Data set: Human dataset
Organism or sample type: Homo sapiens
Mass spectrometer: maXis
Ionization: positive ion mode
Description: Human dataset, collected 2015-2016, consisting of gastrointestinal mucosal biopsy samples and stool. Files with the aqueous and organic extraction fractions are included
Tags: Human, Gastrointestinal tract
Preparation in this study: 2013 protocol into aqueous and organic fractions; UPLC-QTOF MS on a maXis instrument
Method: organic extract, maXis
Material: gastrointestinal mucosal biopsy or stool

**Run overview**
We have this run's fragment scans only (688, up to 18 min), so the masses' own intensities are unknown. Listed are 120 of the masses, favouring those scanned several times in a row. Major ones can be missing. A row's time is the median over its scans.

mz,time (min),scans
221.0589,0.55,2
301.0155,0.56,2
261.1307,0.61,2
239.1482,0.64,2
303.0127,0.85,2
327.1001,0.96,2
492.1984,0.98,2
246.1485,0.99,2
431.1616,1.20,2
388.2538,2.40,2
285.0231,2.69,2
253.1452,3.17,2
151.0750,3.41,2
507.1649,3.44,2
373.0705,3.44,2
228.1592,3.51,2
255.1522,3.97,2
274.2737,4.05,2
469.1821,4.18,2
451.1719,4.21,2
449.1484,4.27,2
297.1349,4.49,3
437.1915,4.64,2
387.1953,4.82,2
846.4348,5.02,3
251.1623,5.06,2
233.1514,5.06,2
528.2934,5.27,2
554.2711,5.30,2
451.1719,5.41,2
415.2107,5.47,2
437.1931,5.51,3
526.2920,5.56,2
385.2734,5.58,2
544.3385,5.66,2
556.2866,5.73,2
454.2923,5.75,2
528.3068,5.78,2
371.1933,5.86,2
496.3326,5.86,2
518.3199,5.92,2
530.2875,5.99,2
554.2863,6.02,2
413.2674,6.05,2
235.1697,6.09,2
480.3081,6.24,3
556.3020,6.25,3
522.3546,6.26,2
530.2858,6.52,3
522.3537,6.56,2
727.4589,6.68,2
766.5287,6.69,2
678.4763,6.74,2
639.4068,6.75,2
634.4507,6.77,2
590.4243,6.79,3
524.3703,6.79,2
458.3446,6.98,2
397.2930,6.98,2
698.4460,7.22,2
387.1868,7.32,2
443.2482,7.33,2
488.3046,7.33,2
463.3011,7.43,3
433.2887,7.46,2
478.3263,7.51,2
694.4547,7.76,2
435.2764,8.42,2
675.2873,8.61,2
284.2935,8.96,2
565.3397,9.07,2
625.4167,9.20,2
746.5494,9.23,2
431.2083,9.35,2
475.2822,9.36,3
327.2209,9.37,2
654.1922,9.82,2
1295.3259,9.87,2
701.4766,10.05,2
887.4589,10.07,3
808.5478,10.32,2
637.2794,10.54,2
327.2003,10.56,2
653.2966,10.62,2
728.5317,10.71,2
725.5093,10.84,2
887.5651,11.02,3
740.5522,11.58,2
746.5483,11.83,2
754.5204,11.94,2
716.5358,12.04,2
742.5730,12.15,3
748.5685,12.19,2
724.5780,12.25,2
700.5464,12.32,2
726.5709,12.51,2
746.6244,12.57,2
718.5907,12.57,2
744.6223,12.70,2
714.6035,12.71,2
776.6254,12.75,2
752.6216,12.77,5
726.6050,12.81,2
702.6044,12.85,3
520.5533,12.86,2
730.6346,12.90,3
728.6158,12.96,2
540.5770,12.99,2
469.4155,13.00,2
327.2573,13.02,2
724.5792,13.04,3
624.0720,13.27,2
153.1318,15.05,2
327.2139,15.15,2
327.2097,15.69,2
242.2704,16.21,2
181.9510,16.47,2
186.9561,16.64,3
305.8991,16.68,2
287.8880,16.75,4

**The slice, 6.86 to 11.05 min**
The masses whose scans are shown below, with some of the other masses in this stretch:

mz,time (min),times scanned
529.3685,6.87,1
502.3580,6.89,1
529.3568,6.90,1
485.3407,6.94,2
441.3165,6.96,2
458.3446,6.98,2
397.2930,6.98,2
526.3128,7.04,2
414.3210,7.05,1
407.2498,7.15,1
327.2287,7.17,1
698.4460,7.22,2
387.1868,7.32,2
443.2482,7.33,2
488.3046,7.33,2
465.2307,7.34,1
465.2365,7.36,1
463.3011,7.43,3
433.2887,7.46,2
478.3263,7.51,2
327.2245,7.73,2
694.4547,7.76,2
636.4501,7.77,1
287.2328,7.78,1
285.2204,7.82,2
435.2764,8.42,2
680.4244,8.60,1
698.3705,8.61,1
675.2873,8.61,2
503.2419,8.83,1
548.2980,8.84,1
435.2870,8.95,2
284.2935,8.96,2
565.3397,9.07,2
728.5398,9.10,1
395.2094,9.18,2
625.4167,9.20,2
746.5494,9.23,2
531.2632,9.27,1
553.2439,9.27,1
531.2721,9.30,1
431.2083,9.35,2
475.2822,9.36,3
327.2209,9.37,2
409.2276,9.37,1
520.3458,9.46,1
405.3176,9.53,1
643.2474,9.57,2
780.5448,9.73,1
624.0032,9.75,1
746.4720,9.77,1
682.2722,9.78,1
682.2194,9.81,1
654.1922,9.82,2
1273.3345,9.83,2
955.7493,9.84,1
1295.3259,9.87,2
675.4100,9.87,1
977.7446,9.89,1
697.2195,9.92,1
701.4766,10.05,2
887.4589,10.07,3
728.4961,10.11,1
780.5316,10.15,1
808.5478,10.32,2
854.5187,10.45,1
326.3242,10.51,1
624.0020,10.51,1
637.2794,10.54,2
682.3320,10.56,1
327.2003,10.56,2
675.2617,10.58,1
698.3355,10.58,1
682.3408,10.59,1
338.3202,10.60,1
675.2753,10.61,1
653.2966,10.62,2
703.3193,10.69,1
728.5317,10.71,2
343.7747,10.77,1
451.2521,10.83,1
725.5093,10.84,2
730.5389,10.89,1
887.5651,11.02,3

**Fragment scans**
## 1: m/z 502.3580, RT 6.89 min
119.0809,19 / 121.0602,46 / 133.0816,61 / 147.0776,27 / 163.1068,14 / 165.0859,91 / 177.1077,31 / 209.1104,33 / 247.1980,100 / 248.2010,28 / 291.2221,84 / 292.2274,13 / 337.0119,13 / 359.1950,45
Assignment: Not annotated.

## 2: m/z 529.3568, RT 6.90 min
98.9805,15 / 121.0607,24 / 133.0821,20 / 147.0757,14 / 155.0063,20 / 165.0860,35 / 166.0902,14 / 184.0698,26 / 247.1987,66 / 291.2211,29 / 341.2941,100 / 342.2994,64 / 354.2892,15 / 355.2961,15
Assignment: No annotation.

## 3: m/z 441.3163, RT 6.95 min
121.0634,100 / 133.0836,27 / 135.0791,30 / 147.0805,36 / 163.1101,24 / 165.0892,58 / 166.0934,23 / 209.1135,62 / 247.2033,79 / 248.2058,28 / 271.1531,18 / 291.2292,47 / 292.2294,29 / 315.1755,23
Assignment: Ion formula probably C25H45O6+. This scan alone may not settle the call. Much of the strong signal is not assigned to this ion.

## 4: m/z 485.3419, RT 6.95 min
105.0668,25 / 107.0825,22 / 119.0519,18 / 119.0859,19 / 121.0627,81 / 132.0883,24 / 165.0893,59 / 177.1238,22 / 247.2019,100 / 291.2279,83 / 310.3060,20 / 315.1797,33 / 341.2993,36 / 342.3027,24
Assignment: Ion formula probably C27H49O7+. This scan alone may not settle the call. Much of the strong signal is not assigned to this ion.

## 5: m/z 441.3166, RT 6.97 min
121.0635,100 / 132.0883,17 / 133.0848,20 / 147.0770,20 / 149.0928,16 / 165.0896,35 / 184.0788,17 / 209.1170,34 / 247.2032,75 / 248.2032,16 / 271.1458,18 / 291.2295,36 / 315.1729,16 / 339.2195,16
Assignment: Ion formula probably C25H45O6+. This scan alone may not settle the call.

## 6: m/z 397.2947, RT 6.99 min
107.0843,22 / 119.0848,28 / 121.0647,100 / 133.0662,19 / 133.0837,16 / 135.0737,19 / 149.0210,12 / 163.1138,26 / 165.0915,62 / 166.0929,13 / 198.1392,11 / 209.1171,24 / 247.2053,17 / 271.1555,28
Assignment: Ion formula probably C23H41O5+. Confidence 0.69.

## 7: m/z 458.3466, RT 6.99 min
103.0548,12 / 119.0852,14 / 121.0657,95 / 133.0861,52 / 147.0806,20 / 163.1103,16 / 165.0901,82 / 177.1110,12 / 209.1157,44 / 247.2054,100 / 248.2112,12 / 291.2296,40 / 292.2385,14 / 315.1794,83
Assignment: [M+NH4]+ of C25H44O6; a weak lead is CCCCCCC(C)(C)c1ccc(OCCOCCOCCOCCOCCO)cc1 or something close to it. Confidence 0.52. Likely class: Benzene and substituted derivatives.
Candidates for C25H44O6 [M+NH4]+, with the chance of each:
CCCCCCC(C)(C)c1ccc(OCCOCCOCCOCCOCCO)cc1, p=43%
CCCCCCCCCc1ccc(OCCOCCOCCOCCOCCO)cc1, p=11%
CCCCCC(C)(CC)c1ccc(OCCOCCOCCOCCOCCO)cc1, p=4%
CCC(C)CCC(CC)c1ccc(OCCOCCOCCOCCOCCO)cc1, p=4%
other, p=38%

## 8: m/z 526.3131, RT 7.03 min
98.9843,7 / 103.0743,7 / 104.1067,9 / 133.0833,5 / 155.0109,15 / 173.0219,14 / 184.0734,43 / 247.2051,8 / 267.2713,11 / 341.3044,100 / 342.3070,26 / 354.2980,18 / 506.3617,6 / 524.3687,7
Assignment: Tentatively the lipid LPS 18:0 (C24H48NO9P, [M+H]+). Confidence 0.55.

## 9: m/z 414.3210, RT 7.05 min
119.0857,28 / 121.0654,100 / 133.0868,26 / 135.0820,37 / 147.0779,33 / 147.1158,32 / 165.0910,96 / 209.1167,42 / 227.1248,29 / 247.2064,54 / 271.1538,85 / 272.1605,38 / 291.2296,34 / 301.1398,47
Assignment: Ion formula probably C23H44NO5+. Much of the strong signal is not assigned to this ion.

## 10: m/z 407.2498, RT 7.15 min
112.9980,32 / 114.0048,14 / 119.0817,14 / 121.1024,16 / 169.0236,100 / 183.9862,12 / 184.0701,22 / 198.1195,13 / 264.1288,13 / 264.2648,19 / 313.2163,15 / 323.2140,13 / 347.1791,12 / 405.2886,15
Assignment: No confident match or formula.

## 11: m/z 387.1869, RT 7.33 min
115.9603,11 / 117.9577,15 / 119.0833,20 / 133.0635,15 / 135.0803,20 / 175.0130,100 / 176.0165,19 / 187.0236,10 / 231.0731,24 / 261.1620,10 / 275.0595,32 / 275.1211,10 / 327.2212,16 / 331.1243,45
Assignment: Mass differences fit C4H8 to 331.1243. Ion formula probably C21H27N2O5+. This scan alone may not settle the call. Much of the strong signal is not assigned to this ion.

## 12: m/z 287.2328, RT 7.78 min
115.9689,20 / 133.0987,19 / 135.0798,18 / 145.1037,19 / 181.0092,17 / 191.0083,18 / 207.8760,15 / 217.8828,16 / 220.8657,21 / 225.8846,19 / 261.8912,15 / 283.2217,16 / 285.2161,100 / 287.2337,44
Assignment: Unassigned.

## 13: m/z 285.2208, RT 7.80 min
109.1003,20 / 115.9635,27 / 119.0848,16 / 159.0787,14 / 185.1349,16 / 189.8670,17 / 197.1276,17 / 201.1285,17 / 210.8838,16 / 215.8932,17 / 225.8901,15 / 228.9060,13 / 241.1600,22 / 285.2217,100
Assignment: Ion formula probably C20H29O+. Much of the strong signal is not assigned to this ion.

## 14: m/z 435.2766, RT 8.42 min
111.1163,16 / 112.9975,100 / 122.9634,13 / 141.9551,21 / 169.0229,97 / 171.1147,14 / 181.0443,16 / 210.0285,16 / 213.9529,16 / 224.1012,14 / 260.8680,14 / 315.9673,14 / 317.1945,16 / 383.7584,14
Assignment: Low-mass fragments fit 169.0229 C6H5N2O4+, 111.1163 C8H15+.

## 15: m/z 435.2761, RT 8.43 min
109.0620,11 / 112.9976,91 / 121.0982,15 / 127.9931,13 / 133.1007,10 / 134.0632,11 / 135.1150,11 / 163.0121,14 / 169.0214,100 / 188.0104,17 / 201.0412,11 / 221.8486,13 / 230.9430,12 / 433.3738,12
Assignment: Low-mass fragments fit 133.1007 C10H13+.

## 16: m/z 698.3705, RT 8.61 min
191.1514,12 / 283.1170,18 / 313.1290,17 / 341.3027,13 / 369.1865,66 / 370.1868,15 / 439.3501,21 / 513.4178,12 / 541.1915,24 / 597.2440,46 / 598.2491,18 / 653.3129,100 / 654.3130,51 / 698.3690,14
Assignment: Mass differences fit C2H7N to 653.3129. Formula candidates: C35H56NO13+, score 0.19.

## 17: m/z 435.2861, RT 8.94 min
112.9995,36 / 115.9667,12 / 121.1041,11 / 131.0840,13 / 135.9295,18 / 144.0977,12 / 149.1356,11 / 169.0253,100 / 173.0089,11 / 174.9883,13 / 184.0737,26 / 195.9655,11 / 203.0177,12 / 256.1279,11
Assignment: Formula candidates: C22H44O6P+, score 0.22.

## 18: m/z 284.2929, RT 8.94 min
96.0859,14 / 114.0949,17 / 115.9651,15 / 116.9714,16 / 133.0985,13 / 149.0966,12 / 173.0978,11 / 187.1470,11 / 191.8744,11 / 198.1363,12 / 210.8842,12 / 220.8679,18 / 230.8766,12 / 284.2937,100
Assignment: Ion formula probably C18H38NO+. This scan alone may not settle the call. Much of the strong signal is not assigned to this ion.

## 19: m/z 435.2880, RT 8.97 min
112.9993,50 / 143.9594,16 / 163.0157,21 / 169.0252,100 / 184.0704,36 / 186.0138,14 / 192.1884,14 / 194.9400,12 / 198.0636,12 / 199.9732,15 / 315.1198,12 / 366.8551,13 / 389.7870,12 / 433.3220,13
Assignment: Unassigned.

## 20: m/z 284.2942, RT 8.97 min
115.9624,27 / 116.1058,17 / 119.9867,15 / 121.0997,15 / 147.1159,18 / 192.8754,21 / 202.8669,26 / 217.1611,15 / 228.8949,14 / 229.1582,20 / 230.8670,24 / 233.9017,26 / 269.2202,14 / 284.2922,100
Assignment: Ion formula probably C18H38NO+. Much of the strong signal is not assigned to this ion.

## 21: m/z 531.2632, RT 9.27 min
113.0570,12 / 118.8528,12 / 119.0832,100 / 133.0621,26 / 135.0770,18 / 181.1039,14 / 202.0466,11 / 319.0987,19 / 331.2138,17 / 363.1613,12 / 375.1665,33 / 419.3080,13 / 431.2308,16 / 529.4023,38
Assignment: Ion formula probably C24H45NaO9P+. Another ion of the same compound would help confirm this. Confidence 0.62.

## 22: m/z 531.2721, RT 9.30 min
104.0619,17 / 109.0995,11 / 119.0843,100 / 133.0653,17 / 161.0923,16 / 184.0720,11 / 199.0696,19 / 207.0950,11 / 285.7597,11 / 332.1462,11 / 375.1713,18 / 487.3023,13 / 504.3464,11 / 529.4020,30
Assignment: Ion formula probably C24H45NaO9P+. Another ion of the same compound would help confirm this. Confidence 0.81.

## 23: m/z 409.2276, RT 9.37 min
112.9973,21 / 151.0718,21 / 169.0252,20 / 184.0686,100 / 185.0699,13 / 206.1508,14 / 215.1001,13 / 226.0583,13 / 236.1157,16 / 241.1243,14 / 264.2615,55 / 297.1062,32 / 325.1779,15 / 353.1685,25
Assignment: Mass differences fit C8H13NO5 to 206.1508.

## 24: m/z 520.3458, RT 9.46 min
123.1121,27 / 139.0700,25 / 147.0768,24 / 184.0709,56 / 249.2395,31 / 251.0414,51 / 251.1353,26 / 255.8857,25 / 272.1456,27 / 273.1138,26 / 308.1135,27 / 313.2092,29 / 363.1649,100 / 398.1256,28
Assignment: Unassigned.

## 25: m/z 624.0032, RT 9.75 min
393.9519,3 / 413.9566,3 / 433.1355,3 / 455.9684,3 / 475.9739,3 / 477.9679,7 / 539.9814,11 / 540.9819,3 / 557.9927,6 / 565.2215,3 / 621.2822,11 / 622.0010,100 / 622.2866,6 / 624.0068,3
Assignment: Reads as inorganic or metal-containing ion. Confidence 0.80.

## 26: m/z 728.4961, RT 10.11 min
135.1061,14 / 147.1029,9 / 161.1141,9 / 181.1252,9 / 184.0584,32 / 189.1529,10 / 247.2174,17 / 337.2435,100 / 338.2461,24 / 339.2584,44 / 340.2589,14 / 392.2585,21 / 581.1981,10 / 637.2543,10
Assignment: Ion formula probably C41H72NNaO6P+. Another ion of the same compound would help confirm this.

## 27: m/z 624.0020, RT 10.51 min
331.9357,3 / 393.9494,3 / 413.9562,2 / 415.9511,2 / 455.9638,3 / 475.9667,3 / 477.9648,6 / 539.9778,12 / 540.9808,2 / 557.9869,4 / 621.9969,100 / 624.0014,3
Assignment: Reads as inorganic or metal-containing ion. Confidence 0.80.

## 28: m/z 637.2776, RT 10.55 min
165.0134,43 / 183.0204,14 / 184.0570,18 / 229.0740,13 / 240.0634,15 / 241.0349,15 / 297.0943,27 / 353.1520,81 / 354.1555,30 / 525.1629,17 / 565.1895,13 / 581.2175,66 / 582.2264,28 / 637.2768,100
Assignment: Mass differences fit C4H8 to 581.2175.

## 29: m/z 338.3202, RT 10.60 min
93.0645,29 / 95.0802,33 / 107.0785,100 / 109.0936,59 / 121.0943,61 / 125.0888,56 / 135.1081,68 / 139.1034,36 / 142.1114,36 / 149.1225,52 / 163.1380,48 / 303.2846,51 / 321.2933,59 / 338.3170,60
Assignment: Mass differences fit NH3 to 321.2933, H2O + NH3 to 303.2846.

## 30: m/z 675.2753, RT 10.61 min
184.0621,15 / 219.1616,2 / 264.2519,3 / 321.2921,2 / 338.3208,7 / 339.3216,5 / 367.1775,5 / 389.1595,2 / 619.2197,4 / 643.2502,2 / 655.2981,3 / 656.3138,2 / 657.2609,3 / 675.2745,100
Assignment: Mass differences fit H2O to 657.2609, CH4O to 643.2502.

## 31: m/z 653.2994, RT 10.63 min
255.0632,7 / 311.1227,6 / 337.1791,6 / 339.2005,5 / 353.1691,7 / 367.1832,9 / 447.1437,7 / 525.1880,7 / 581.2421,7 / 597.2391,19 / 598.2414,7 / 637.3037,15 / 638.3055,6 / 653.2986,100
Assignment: Mass differences fit C4H8 to 597.2391.

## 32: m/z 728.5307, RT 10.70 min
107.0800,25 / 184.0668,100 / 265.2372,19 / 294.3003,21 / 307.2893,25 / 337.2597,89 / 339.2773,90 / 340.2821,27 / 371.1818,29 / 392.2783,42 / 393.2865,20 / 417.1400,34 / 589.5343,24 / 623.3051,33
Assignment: Low-mass fragments fit 107.0800 C3H11N2O2+.

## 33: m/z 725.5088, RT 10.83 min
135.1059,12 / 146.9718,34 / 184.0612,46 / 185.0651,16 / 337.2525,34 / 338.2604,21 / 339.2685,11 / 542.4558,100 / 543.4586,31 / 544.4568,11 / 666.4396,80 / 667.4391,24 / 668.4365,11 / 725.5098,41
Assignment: Mass differences fit C3H9N to 666.4396.

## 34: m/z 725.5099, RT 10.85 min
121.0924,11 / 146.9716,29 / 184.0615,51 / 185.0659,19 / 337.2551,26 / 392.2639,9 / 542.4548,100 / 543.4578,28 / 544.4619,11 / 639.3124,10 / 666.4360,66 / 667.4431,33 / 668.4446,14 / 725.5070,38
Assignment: Mass differences fit C3H9N to 666.4360.

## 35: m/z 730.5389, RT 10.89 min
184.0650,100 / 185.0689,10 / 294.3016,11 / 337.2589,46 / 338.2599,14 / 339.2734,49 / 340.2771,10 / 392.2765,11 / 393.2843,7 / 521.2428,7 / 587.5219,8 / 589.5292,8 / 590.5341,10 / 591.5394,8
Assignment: Ion formula probably C40H77NO8P+.

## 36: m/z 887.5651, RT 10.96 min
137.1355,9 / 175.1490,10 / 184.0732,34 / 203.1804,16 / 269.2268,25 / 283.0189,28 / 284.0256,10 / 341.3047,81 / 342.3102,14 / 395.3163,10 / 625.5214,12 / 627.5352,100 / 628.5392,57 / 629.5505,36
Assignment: Unassigned.

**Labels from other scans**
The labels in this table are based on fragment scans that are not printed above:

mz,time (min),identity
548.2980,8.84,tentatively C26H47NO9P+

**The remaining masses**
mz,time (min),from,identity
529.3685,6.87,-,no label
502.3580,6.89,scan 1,no label
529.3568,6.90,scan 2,no label
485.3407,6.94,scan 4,tentatively C27H49O7+ (the spectrum may be mixed)
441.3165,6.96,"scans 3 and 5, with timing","probably [M+H]+ of the molecule that gives 458.3446 (tentatively CCCCCCC(C)(C)c1ccc(OCCOCCOCCOCCOCCO)cc1 or an isomer), usually a lab contaminant"
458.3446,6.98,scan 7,"tentatively CCCCCCC(C)(C)c1ccc(OCCOCCOCCOCCOCCO)cc1 or an isomer, C25H44O6 [M+NH4]+, usually a lab contaminant"
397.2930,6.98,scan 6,tentatively C23H41O5+
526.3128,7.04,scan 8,"tentatively LPS 18:0, C24H48NO9P [M+H]+"
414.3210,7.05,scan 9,tentatively C23H44NO5+ (the spectrum may be mixed)
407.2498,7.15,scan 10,no label
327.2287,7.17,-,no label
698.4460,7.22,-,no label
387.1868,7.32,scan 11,tentatively C21H27N2O5+ (the spectrum may be mixed)
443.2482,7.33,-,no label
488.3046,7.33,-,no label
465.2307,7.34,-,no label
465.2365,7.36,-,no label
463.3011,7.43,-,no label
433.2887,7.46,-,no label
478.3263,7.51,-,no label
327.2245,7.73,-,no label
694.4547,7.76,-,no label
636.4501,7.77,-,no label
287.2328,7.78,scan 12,no label
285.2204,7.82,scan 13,tentatively C20H29O+ (the spectrum may be mixed)
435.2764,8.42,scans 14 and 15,no label
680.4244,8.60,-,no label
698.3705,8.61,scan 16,no label
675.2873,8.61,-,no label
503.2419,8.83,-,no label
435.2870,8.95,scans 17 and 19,no label
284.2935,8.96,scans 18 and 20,tentatively C18H38NO+ (the spectrum may be mixed)
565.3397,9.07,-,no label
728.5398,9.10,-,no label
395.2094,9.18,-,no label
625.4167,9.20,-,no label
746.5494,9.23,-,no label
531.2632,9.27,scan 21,tentatively C24H45NaO9P+
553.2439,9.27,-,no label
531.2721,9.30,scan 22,tentatively C24H45NaO9P+
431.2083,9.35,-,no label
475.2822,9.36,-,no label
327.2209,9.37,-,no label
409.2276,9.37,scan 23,no label
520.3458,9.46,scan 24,no label
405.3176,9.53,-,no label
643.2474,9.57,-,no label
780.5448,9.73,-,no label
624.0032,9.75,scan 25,probably an inorganic or metal-containing ion
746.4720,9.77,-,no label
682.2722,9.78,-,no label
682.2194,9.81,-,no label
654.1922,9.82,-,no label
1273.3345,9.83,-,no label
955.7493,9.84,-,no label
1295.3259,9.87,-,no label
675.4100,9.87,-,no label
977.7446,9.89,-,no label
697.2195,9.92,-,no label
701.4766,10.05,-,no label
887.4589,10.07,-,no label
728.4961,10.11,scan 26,tentatively C41H72NNaO6P+
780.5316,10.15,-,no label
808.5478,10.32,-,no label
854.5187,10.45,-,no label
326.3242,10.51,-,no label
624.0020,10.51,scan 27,probably an inorganic or metal-containing ion
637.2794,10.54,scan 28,no label
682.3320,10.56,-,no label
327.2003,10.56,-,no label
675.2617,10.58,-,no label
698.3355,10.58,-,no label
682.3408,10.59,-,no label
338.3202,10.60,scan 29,no label
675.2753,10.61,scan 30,no label
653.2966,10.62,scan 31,no label
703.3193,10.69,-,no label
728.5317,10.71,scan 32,no label
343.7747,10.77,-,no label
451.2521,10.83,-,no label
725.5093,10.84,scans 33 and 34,no label
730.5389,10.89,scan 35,tentatively C40H77NO8P+
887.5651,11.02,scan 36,no label

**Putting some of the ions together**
- At 6.98 min, 2 masses probably come from one molecule, tentatively CCCCCCC(C)(C)c1ccc(OCCOCCOCCOCCOCCO)cc1 or an isomer (C25H44O6), usually a lab contaminant: 458.3446 [M+NH4]+ and 441.3165 [M+H]+.